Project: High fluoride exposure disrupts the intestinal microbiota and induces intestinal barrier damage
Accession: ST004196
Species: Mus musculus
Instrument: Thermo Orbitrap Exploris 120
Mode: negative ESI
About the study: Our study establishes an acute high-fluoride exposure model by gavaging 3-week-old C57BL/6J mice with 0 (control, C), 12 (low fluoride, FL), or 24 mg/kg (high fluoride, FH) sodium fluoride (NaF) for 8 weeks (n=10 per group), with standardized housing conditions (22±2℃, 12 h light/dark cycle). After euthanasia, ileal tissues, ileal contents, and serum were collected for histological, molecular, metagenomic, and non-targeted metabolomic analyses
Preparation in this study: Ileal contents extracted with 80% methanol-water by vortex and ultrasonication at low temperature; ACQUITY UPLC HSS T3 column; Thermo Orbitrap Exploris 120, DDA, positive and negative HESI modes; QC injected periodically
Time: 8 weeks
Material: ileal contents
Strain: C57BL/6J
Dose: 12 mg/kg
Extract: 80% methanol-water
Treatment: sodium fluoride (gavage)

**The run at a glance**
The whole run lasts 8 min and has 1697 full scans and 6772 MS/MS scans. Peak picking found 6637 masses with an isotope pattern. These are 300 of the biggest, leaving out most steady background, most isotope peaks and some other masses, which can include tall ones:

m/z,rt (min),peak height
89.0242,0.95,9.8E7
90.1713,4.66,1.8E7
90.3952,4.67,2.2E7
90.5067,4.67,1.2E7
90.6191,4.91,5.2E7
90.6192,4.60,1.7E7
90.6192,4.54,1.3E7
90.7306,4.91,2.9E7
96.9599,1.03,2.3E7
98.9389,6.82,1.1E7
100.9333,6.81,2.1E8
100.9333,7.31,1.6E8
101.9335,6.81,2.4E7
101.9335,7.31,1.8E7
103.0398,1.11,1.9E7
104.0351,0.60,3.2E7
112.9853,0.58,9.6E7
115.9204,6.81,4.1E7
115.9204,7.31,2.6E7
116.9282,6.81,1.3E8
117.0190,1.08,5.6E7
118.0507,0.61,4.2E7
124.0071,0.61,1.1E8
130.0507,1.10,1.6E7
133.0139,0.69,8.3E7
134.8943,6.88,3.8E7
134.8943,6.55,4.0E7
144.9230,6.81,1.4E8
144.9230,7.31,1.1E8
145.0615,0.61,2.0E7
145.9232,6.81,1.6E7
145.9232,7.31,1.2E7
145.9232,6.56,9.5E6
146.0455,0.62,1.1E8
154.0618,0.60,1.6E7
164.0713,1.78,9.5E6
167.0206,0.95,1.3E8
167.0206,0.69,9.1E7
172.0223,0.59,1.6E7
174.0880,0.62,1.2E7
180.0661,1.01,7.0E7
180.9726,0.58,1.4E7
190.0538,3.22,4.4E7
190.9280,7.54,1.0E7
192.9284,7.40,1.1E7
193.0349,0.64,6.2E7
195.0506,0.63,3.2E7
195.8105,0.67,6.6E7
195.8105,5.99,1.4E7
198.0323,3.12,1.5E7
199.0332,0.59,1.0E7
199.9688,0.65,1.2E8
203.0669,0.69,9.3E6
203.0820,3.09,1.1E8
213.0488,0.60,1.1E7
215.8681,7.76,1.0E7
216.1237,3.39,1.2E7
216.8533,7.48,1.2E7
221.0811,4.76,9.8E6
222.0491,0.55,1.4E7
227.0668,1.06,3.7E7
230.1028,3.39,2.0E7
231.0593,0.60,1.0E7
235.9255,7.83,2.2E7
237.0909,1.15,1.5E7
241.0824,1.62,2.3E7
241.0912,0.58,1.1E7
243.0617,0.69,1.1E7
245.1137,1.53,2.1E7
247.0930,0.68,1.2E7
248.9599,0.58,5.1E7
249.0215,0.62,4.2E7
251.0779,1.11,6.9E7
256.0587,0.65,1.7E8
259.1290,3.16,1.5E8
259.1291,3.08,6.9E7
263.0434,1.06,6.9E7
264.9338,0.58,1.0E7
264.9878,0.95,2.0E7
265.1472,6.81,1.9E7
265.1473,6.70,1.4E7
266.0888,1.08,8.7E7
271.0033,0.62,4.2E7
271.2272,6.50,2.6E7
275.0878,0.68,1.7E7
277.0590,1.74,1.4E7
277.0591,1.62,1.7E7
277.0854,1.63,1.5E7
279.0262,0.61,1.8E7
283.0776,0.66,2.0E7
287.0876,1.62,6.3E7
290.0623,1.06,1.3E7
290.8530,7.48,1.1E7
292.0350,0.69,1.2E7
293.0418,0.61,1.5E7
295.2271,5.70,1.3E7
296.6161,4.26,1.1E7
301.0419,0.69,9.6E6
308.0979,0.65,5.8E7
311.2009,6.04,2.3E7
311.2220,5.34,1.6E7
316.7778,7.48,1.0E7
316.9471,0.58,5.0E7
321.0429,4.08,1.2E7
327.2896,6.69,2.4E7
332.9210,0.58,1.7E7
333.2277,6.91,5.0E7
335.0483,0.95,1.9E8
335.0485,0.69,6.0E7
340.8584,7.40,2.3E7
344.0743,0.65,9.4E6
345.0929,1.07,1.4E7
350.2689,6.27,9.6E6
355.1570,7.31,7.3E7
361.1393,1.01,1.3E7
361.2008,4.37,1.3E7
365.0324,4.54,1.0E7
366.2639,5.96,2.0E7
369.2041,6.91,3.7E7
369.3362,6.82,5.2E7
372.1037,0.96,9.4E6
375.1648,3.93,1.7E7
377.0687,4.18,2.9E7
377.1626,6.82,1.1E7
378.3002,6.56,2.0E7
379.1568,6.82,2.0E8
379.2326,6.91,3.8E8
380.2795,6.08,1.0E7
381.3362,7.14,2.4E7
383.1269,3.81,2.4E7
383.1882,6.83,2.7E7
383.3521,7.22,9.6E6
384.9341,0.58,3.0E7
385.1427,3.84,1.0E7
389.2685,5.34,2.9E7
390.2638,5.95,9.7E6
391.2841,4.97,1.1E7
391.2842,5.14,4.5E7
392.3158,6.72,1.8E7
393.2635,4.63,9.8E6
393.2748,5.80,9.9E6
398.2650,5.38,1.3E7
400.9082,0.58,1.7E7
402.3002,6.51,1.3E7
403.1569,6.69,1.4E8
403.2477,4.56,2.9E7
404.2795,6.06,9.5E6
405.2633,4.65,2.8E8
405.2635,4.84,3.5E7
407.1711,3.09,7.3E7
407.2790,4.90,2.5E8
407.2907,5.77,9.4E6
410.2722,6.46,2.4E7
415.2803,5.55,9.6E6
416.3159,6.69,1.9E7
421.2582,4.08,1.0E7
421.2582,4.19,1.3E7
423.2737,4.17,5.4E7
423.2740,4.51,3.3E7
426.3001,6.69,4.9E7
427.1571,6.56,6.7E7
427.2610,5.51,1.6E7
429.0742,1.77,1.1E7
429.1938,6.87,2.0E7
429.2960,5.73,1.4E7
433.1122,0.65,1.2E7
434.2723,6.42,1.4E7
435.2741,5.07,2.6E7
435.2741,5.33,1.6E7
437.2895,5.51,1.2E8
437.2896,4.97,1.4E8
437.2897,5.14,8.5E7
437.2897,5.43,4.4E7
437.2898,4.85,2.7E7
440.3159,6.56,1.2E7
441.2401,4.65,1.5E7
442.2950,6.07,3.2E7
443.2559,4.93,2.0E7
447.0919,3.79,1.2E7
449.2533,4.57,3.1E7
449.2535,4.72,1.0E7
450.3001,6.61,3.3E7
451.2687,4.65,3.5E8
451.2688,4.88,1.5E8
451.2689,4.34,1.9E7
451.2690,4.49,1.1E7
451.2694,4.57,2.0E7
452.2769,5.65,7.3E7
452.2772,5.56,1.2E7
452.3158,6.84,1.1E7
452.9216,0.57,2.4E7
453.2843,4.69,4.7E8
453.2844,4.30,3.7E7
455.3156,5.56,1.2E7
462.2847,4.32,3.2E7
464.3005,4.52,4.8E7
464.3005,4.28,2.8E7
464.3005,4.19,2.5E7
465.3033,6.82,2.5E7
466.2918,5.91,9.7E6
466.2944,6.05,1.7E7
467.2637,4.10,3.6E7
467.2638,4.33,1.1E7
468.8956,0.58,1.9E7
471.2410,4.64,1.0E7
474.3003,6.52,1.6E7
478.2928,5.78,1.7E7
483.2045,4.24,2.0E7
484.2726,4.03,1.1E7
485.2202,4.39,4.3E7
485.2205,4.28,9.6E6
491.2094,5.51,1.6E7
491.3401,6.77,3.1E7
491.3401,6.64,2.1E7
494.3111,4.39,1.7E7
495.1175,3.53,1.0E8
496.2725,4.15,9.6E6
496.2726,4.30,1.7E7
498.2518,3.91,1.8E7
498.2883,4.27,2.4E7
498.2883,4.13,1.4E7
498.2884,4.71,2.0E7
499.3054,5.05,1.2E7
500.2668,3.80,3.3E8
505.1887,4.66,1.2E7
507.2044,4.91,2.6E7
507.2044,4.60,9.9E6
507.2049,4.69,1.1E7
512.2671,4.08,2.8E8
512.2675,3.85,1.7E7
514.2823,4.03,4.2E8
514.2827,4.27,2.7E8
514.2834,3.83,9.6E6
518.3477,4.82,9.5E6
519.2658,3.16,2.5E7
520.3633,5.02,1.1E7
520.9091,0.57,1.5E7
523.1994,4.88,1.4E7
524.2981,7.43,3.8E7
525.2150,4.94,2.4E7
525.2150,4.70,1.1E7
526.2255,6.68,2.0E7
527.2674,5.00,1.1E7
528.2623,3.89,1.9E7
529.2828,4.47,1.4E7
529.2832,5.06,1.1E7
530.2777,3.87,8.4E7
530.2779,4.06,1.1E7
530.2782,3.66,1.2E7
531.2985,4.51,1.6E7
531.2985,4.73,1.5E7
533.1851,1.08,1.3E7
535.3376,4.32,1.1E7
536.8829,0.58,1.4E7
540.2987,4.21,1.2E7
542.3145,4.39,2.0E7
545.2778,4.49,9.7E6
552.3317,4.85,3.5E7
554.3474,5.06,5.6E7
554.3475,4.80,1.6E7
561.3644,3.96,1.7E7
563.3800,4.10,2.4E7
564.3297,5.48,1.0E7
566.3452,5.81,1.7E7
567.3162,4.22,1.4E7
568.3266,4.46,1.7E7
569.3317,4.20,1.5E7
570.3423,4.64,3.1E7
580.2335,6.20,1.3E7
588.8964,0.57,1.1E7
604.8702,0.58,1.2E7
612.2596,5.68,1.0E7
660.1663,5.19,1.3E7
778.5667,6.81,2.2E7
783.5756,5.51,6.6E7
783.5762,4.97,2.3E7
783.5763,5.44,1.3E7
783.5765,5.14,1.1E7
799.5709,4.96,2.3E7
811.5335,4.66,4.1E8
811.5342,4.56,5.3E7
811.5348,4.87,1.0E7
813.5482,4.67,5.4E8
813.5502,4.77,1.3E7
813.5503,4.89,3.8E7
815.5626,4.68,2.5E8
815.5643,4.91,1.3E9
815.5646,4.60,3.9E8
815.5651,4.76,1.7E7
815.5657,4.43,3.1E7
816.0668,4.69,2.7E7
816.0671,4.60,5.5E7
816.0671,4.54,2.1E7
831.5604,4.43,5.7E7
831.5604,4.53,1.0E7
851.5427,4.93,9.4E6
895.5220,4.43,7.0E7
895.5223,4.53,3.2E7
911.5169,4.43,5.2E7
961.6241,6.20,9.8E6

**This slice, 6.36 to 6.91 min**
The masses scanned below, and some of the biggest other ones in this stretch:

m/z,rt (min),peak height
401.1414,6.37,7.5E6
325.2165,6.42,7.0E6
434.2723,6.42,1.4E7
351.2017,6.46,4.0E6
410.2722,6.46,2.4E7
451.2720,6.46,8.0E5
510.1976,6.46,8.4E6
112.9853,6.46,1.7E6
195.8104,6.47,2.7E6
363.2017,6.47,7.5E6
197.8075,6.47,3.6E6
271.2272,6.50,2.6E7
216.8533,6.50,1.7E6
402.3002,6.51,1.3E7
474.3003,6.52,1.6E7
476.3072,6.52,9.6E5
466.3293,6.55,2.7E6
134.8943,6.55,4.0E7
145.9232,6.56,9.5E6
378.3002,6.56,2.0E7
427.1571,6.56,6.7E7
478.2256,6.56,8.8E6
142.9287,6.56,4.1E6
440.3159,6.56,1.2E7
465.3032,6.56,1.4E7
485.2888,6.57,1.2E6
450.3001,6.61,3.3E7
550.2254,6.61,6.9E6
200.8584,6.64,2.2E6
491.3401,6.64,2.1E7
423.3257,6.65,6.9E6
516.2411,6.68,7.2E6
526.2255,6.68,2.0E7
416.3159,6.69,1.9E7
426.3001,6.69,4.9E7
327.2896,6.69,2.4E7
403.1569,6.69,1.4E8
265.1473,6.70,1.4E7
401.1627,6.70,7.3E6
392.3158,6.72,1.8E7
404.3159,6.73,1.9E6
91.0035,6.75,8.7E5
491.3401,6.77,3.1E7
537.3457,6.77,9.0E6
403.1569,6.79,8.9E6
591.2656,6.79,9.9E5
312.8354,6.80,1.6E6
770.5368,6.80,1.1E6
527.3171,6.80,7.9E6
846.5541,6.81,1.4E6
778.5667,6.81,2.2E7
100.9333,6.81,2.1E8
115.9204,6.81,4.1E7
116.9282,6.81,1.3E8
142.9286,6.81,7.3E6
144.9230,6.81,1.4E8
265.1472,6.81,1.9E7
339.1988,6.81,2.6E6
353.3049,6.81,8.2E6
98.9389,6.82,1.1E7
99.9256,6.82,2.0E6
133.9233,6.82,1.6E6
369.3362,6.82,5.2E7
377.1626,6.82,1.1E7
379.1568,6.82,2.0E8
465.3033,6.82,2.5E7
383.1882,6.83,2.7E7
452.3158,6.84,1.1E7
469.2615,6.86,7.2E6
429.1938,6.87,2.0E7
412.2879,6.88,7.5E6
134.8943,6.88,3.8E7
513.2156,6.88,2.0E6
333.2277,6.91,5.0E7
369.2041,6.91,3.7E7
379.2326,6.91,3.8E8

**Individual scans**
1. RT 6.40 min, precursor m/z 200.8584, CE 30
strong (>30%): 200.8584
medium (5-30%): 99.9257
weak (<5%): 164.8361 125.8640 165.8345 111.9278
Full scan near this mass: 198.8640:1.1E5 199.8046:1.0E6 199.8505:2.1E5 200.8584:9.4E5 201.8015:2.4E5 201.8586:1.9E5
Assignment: Reads as inorganic or metal-containing ion. Estimated probability 0.65.

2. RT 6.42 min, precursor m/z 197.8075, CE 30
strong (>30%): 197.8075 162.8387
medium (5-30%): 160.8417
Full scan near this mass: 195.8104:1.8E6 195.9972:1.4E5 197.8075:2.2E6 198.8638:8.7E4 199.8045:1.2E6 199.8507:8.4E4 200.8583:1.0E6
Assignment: Reads as inorganic or metal-containing ion. Estimated probability 0.65.

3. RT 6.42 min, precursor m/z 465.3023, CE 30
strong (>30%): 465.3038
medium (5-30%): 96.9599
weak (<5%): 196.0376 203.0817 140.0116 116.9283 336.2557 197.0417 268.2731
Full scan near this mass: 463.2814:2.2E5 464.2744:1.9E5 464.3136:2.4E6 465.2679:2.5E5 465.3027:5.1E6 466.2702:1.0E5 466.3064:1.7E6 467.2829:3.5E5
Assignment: Ion C27H45O4S-, likely [M-H]- of C27H46O4S; structure open. Estimated probability 0.84. Class: Steroids and steroid derivatives. This scan alone may not settle the call.
Ranked candidates for C27H46O4S [M-H]-:
- cholesterol sulfate, CC(C)CCCC(C)C1CCC2C3CC=C4CC(OS(=O)(=O)O)CCC4(C)C3CCC12C: 0.30
- CC(C)CCCC(C)C1CCC2C3CC=C4C(OS(=O)(=O)O)CCCC4(C)C3CCC12C: 0.10
- CC(CCC(C)(C)C)C1CCC2C3CC=C4CC(OS(=O)(=O)O)CCC4(C)C3CCC12C: 0.07
- CC(C)CCCC(C)C1CC2C3CC=C4CC(OS(=O)(=O)O)CCC4(C)C3CCC2(C)C1: 0.05
- CC(C)CCCC(C)C1CCC2C3CC=C4CCCC(OS(=O)(=O)O)C4(C)C3CCC12C: 0.03
- something else: 0.45

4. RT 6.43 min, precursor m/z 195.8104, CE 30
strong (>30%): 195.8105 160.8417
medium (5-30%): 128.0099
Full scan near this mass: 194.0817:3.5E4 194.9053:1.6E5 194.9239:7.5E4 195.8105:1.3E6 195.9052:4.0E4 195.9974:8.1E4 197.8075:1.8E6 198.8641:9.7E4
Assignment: Reads as inorganic or metal-containing ion. This scan alone may not settle the call. Estimated probability 0.78.

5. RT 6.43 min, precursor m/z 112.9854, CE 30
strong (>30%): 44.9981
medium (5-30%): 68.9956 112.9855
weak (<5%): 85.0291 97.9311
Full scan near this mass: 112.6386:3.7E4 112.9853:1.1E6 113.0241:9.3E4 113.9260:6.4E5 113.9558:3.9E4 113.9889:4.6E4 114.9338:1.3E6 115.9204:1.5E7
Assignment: The ion is C2F3O2-. Some main peaks are unassigned, so the spectrum may be mixed.

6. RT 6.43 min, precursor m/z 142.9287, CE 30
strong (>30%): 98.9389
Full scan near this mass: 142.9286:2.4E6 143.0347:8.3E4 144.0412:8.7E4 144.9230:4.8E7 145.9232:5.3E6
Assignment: Reads as inorganic or metal-containing ion. This scan alone may not settle the call. Estimated probability 0.78.

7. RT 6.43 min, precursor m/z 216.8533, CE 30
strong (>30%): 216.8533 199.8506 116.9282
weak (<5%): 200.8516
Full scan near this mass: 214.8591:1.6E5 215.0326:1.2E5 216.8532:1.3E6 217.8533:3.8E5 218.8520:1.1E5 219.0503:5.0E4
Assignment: Reads as inorganic or metal-containing ion. Estimated probability 0.80.

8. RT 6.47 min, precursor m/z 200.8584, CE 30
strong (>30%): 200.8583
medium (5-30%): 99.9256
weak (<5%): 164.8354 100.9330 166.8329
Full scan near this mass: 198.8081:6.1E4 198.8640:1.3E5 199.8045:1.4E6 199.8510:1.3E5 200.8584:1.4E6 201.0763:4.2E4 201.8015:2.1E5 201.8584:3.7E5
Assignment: Reads as inorganic or metal-containing ion. Estimated probability 0.80.

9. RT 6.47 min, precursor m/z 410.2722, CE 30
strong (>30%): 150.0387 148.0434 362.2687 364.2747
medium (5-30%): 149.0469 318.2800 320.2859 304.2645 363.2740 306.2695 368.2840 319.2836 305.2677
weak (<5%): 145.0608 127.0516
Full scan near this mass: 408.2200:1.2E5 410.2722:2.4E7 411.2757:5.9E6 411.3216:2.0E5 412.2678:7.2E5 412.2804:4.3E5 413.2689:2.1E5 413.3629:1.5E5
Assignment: Ion formula probably C23H40NO3S-. Estimated probability 0.51.

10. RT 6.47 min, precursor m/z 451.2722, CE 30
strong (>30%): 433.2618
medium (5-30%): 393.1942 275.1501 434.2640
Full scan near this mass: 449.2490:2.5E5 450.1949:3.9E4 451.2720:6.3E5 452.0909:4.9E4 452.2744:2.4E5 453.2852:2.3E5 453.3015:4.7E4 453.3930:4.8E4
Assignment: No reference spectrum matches. Candidate ion formulas, none certain: C22H43O7S- 0.21. Neutral losses: H2O to 433.2618.

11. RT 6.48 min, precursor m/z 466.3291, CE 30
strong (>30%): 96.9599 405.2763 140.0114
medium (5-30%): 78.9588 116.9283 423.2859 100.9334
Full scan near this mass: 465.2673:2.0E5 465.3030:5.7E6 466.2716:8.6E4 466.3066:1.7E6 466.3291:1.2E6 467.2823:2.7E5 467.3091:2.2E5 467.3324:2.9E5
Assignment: Ion formula probably C23H49NO6P-. Estimated probability 0.74. The spectrum may be mixed.

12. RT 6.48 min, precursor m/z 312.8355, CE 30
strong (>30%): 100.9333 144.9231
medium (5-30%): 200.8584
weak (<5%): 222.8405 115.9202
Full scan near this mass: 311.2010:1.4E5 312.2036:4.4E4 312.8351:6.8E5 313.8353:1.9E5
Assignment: Reads as inorganic or metal-containing ion. Estimated probability 0.80.

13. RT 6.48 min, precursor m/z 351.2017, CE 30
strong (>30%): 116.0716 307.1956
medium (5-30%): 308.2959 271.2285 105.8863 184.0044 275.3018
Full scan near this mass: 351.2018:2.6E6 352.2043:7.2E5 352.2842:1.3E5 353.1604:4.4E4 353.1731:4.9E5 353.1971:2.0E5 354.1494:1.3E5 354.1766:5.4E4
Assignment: The ion is C16H31O8-. This scan alone may not settle the call. Some main peaks are unassigned, so the spectrum may be mixed.

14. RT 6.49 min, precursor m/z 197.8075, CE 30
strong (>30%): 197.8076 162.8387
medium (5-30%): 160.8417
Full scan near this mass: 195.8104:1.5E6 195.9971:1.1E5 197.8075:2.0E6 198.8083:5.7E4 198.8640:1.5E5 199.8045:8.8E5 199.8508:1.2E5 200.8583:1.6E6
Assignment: Reads as inorganic or metal-containing ion. Estimated probability 0.65.

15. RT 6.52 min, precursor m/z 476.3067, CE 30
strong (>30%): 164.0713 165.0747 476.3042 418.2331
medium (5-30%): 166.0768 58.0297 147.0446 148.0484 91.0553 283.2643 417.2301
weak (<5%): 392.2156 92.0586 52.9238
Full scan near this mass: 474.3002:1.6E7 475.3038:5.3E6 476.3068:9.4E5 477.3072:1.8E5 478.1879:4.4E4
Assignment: Ion formula probably C31H40NO3-. The selected precursor is its M+2 isotope peak.

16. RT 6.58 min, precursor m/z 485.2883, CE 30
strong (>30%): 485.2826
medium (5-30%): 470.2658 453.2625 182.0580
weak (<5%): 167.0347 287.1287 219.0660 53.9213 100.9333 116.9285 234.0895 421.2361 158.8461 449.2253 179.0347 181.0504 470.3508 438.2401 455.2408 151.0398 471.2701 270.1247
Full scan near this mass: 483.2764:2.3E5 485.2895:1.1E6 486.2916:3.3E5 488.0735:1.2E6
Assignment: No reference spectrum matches. Candidate ion formulas, none certain: C29H41O6- 0.24. Neutral losses: CH4O to 453.2625.

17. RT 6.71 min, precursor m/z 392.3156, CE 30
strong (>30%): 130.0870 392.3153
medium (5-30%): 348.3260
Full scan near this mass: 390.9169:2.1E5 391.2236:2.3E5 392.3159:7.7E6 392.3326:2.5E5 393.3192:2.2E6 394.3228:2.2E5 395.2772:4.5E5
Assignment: Likely the lipid FA 18:2 amide of leucine (C24H43NO3, [M-H]-). Estimated probability 0.78.

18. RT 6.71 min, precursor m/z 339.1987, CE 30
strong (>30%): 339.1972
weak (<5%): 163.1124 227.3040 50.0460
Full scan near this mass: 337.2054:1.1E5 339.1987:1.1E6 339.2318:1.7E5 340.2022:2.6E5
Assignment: Ion formula probably C19H31O3S-. This scan alone may not settle the call. Estimated probability 0.79.

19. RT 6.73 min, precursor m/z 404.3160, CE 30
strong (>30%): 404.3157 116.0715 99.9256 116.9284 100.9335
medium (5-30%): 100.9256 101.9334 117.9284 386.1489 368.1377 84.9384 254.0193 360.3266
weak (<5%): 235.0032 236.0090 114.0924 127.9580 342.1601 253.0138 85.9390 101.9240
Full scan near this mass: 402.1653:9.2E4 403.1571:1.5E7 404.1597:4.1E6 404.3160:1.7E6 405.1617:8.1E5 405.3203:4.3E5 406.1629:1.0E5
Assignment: Ion formula probably C25H42NO3-. The spectrum may be mixed.

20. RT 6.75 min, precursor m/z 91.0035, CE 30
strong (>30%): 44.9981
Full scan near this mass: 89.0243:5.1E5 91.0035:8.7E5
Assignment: The ion is C2H3O4-. This scan alone may not settle the call. Estimated probability 0.92.

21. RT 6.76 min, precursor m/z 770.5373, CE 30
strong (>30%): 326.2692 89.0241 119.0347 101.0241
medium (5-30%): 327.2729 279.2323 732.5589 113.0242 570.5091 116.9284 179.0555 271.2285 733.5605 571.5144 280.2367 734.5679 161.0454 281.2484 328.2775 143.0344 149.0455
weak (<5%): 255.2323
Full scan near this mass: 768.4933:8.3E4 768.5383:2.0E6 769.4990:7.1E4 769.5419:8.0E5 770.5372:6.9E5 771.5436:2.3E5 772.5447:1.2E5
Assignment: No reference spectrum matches. Formula: undetermined.

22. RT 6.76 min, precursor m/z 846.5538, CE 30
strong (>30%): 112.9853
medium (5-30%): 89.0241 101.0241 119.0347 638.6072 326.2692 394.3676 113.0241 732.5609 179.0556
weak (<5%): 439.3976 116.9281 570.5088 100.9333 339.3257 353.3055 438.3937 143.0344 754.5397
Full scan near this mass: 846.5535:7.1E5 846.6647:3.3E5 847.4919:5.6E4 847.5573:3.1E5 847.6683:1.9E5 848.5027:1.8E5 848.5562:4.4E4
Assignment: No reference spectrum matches. Formula: undetermined.

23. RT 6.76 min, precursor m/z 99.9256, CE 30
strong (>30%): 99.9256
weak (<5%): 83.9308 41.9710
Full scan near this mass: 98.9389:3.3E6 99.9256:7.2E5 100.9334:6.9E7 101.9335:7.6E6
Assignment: Reads as inorganic or metal-containing ion. This scan alone may not settle the call. Estimated probability 0.78.

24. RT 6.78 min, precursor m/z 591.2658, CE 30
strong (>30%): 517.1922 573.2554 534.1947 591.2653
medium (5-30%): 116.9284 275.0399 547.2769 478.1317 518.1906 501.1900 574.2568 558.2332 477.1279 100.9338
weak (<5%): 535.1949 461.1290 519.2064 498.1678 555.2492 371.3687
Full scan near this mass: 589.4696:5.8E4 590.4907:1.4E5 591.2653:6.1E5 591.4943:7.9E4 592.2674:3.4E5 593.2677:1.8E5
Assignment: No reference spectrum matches. Candidate ion formulas, none certain: C28H39N4O10- 0.34. Neutral losses: H2O to 573.2554, CO2 to 547.2769.

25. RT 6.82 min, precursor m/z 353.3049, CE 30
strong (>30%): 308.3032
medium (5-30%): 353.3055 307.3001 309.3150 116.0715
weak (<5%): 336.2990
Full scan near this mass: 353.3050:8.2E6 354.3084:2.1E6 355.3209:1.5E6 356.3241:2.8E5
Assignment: Ion formula probably C22H41O3-. This scan alone may not settle the call. Some main peaks are unassigned, so the spectrum may be mixed.

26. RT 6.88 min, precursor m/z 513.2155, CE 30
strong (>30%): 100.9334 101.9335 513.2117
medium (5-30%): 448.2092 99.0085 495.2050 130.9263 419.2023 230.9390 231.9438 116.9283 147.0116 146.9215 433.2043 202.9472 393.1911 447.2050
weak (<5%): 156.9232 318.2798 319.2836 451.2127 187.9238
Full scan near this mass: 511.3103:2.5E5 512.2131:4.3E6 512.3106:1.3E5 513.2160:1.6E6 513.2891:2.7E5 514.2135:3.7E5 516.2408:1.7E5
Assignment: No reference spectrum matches. Formula: undetermined. Neutral losses: H2O to 495.2050.

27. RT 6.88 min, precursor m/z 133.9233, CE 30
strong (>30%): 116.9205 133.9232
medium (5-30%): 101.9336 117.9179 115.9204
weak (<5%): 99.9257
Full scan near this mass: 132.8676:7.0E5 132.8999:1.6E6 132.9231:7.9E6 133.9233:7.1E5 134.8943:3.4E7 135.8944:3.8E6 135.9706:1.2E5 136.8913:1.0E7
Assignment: Reads as inorganic or metal-containing ion. Estimated probability 0.80.

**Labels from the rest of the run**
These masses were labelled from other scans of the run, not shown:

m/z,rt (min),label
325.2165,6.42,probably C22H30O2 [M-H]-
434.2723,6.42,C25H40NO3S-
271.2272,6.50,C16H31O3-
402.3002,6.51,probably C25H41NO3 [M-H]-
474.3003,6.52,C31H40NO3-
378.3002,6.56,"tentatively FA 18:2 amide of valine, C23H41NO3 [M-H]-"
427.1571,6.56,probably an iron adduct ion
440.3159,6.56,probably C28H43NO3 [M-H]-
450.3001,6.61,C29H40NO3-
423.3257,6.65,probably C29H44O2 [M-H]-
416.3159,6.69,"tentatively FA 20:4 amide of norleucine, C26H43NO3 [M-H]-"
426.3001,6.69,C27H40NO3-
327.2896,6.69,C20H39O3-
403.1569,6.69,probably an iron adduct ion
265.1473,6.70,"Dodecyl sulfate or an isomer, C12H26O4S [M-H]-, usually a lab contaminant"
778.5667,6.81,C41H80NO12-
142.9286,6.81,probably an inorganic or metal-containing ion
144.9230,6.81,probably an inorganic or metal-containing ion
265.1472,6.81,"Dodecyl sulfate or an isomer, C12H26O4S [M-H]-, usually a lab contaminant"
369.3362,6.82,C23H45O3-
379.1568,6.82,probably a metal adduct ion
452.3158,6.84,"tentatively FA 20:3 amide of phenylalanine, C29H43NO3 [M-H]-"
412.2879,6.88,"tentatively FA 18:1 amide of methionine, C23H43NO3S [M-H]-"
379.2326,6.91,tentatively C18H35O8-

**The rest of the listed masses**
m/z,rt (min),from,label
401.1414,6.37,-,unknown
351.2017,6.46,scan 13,probably C16H31O8- (the spectrum may be mixed)
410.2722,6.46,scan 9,tentatively C23H40NO3S-
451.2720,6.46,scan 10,unknown
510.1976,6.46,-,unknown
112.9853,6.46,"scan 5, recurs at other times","probably C2F3O2- (the spectrum may be mixed) (perhaps background, or a peak's tail)"
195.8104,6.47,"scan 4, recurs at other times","probably an inorganic or metal-containing ion (perhaps background, or a peak's tail)"
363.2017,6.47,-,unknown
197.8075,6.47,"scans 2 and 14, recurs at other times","probably an inorganic or metal-containing ion (perhaps background, or a peak's tail)"
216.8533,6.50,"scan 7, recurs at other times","probably an inorganic or metal-containing ion (perhaps background, or a peak's tail)"
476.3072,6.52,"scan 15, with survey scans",probably an isotope peak of 474.3003
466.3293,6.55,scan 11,tentatively C23H49NO6P- (the spectrum may be mixed)
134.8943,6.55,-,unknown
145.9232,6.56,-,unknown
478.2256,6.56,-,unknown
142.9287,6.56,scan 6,probably an inorganic or metal-containing ion
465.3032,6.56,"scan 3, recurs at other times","probably C27H46O4S [M-H]- (perhaps background, or a peak's tail)"
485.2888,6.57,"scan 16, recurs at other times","unknown (perhaps background, or a peak's tail)"
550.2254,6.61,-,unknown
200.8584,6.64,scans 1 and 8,probably an inorganic or metal-containing ion
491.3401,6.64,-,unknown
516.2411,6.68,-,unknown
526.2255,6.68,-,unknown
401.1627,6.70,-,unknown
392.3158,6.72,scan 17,"likely FA 18:2 amide of leucine, C24H43NO3 [M-H]-"
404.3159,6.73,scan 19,tentatively C25H42NO3- (the spectrum may be mixed)
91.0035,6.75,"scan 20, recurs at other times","probably C2H3O4- (perhaps background, or a peak's tail)"
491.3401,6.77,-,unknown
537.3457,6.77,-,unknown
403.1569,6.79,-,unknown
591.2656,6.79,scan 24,unknown
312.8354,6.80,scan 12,probably an inorganic or metal-containing ion
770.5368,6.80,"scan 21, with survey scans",probably an isotope peak of 768.5380
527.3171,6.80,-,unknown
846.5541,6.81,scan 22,unknown
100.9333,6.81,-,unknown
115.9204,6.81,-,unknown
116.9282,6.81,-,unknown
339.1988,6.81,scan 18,tentatively C19H31O3S-
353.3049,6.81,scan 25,tentatively C22H41O3- (the spectrum may be mixed)
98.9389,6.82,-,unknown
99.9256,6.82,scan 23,probably an inorganic or metal-containing ion
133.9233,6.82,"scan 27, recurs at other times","probably an inorganic or metal-containing ion (perhaps background, or a peak's tail)"
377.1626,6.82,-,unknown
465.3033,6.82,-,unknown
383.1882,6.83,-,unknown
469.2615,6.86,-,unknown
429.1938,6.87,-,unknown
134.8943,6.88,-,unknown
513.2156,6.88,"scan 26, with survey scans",probably an isotope peak of 512.2131
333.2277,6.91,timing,probably [M-H]- of the molecule that gives 379.2326 (tentatively C17H34O6)
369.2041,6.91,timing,probably [M+Cl]- of the molecule that gives 379.2326 (tentatively C17H34O6)

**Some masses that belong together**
- At 6.91 min, 3 masses probably come from one molecule, C17H34O6: 379.2326 [M+HCOO]-, 333.2277 [M-H]- and 369.2041 [M+Cl]-.